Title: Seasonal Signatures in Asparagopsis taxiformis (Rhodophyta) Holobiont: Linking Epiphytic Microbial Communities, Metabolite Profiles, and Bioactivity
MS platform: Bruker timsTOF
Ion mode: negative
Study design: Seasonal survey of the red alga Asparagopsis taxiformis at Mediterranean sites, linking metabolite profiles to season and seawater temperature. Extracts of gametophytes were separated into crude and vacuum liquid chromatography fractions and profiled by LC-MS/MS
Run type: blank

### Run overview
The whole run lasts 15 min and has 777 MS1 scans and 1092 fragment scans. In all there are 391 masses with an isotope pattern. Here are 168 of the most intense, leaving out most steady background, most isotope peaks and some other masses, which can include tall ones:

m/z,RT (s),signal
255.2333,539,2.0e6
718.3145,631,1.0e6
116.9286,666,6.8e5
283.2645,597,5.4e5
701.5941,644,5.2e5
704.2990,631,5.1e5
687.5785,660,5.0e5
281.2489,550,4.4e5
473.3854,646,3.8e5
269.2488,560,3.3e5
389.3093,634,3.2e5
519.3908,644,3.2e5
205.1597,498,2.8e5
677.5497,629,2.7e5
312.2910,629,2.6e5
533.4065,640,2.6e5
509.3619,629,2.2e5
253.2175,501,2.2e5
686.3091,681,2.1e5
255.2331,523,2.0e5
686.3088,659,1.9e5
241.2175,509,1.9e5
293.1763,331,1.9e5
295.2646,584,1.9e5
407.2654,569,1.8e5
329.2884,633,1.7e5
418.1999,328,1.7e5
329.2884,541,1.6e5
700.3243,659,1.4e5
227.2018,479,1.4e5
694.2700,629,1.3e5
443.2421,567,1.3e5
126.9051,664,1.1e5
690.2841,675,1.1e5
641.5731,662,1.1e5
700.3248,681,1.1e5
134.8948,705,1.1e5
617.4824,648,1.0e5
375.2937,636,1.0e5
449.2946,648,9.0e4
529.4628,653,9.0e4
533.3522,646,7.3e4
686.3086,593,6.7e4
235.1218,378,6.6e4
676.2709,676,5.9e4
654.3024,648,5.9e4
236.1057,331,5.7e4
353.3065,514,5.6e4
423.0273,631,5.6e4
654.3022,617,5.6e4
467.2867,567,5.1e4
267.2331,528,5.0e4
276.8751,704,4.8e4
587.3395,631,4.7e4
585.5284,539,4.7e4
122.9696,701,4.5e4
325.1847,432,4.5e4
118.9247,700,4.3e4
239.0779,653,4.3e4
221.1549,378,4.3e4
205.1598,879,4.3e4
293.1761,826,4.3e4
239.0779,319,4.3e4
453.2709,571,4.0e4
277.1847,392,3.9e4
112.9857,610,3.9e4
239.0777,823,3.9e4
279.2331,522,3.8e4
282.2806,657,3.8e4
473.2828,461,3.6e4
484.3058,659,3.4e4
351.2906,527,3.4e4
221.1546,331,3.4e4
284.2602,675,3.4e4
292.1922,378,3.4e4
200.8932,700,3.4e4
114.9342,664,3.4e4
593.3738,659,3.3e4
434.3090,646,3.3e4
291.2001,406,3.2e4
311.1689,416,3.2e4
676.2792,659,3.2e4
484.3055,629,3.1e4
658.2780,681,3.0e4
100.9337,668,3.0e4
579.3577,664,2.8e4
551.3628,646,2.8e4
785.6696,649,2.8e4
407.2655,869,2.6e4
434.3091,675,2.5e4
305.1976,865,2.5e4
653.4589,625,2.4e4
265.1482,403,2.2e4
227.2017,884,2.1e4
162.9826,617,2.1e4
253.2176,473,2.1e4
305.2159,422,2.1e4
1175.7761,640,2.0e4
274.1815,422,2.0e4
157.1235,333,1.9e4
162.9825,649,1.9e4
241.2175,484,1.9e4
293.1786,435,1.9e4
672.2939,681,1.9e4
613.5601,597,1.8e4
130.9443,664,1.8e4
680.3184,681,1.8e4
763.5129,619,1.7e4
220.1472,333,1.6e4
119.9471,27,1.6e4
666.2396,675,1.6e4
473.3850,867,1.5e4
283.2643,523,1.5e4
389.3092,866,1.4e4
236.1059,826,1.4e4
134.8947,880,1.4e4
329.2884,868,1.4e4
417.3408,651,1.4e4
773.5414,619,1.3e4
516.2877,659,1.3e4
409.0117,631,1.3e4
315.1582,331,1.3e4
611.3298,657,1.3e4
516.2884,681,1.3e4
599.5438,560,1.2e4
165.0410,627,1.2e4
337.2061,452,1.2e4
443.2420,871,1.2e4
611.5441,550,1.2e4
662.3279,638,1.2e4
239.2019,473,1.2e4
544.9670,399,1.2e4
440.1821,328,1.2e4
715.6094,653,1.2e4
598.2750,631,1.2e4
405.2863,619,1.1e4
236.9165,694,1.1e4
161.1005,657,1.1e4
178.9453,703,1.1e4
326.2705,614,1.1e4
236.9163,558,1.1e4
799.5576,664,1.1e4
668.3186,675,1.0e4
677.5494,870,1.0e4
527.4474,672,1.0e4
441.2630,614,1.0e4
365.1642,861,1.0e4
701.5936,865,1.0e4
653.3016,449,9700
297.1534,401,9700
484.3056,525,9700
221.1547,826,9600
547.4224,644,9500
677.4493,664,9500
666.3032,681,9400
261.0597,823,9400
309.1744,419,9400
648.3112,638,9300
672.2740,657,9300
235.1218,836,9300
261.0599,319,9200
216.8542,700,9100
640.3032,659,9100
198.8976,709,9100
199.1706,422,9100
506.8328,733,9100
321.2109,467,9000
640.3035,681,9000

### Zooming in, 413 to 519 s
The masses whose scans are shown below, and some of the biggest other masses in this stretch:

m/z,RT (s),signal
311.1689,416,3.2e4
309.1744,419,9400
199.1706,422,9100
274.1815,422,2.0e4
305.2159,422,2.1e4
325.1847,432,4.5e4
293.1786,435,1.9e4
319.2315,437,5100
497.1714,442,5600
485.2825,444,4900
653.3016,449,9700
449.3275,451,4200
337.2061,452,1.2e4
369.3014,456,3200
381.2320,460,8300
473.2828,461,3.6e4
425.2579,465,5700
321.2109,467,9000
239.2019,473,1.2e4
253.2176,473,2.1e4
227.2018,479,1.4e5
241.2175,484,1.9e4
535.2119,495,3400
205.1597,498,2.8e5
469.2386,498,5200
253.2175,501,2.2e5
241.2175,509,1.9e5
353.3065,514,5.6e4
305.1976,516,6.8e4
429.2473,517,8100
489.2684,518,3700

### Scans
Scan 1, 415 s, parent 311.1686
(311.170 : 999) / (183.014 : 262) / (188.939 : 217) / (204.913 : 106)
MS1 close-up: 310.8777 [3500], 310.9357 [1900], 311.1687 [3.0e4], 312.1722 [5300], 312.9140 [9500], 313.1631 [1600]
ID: C17H27O3S-; most likely C17H28O3S as [M-H]-. No structure assigned.

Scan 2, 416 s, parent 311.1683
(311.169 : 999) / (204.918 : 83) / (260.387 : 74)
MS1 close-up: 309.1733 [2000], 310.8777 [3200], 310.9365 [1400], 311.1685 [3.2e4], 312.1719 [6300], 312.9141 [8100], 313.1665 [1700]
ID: Composition C17H27O3S-; not identified further. This scan alone may not settle the call.

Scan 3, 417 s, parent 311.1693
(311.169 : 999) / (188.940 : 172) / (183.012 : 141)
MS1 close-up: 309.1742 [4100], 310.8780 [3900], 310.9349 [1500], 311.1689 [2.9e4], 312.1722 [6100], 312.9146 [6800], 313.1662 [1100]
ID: C17H27O3S-; most likely C17H28O3S as [M-H]-. No structure assigned.

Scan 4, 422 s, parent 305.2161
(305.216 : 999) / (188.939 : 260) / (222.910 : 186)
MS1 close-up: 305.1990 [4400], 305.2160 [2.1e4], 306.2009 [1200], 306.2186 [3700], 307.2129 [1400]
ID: Best ion formula, uncertain: C16H33O3S-. Possibly formed in the source.

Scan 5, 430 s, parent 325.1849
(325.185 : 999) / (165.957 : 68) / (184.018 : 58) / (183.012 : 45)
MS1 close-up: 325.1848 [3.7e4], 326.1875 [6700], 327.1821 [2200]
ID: C18H29O3S-; most likely C18H30O3S as [M-H]-. No structure assigned.

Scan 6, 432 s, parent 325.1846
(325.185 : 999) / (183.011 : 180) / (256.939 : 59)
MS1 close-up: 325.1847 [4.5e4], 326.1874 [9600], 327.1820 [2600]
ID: Composition C18H29O3S-; not identified further. This scan alone may not settle the call.

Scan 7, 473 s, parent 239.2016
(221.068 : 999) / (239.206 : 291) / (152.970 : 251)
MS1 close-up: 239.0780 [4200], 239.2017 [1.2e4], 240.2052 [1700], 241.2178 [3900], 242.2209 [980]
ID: Best ion formula, uncertain: C15H27O2-. Some main peaks are unassigned, so the spectrum may be mixed.

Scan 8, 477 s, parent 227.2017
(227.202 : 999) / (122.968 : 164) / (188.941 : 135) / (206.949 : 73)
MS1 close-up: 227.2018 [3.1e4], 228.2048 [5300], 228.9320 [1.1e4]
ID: Composition C14H27O2-; not identified further.

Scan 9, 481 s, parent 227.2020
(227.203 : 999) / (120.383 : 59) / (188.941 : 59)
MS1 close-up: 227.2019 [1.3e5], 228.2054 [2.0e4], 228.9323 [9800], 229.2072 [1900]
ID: Composition C14H27O2-; not identified further. This scan alone may not settle the call.

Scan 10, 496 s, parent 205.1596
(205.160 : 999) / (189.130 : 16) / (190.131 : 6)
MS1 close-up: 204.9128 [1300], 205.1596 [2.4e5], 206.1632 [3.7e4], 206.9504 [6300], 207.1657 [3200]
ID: Composition C14H21O-; not identified further. This scan alone may not settle the call.

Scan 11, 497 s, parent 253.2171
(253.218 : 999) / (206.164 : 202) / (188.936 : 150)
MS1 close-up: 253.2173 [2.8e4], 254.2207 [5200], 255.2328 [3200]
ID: Composition C16H29O2-; not identified further. This scan alone may not settle the call.

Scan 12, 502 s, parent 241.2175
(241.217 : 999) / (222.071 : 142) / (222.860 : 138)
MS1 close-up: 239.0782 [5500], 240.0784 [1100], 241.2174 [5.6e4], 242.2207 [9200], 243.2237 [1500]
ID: Best ion formula, uncertain: C15H29O2-. This scan alone may not settle the call.

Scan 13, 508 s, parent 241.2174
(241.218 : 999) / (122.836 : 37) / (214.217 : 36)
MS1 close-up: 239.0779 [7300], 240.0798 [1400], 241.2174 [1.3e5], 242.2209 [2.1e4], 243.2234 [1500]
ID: Composition C15H29O2-; not identified further. This scan alone may not settle the call.

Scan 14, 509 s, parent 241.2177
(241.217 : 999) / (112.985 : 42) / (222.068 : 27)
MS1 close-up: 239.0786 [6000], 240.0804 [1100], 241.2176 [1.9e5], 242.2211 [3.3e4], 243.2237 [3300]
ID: Best ion formula, uncertain: C15H29O2-.

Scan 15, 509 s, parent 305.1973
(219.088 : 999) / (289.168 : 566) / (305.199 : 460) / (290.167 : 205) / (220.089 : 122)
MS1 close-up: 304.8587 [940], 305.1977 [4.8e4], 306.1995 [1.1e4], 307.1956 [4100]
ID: Best ion formula, uncertain: C15H29O6-. This scan alone may not settle the call. (p = 0.79).
Peak formulas, by exact mass:
m/z 305.199 C15H29O6- precursor
m/z 219.088 C9H15O6- (C6H14 lost)

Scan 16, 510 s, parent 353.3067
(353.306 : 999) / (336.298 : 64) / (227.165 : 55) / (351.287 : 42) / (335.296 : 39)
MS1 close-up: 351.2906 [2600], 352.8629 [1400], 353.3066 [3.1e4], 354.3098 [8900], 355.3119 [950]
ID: Composition C22H41O3-; not identified further. This scan alone may not settle the call.

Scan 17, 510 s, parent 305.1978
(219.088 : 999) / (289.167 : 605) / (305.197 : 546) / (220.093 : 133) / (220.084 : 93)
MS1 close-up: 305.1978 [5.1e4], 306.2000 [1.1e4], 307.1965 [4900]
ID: Best ion formula, uncertain: C15H29O6-. This scan alone may not settle the call. (p = 0.79).
Peak formulas, by exact mass:
m/z 305.197 C15H29O6- precursor
m/z 289.167 C14H25O6- (CH4 lost)
m/z 219.088 C9H15O6- (C6H14 lost)

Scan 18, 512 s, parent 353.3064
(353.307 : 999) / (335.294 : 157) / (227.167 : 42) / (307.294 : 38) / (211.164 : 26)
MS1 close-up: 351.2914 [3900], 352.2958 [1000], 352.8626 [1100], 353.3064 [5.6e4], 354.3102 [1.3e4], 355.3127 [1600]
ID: C22H41O3-; most likely C22H42O3 as [M-H]-. No structure assigned.

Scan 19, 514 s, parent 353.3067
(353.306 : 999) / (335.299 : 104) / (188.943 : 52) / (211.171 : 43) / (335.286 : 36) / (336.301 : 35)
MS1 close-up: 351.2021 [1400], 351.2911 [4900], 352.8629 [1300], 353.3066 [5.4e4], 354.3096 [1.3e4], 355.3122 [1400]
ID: Composition C22H41O3-; not identified further. This scan alone may not settle the call.

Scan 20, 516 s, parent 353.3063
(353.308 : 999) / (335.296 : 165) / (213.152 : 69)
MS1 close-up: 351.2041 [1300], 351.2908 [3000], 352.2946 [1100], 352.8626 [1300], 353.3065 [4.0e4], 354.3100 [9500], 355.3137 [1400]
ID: A weak lead: FA 22:1;O, C22H42O3, [M-H]-. (p = 0.54).
Peak formulas, by exact mass:
m/z 353.308 C22H41O3- precursor
m/z 335.296 C22H39O2- (H2O lost)

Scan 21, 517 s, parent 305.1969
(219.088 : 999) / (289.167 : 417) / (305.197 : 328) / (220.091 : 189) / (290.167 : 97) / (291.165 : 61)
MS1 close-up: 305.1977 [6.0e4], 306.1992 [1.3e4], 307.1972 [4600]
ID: Best ion formula, uncertain: C15H29O6-. This scan alone may not settle the call. (p = 0.79).
Peak formulas, by exact mass:
m/z 305.197 C15H29O6- precursor
m/z 289.167 C14H25O6- (CH4 lost)
m/z 219.088 C9H15O6- (C6H14 lost)

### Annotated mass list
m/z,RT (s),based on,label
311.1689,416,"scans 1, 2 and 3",probably C17H28O3S [M-H]-
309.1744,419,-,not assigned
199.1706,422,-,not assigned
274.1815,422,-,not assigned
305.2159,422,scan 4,tentatively C16H33O3S-
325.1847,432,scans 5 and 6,probably C18H30O3S [M-H]-
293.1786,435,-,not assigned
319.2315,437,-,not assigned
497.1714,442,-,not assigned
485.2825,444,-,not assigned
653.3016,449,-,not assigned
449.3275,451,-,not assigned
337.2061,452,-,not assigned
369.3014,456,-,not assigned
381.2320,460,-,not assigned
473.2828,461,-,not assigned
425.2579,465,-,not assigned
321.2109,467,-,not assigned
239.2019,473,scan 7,tentatively C15H27O2- (the spectrum may be mixed)
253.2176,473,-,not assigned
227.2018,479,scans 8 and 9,probably C14H27O2-
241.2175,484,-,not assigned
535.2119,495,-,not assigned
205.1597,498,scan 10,probably C14H21O-
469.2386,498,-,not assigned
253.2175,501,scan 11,probably C16H29O2-
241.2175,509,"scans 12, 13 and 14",tentatively C15H29O2-
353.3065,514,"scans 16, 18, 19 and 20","tentatively FA 22:1;O, C22H42O3 [M-H]-"
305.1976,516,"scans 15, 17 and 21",tentatively C15H29O6-
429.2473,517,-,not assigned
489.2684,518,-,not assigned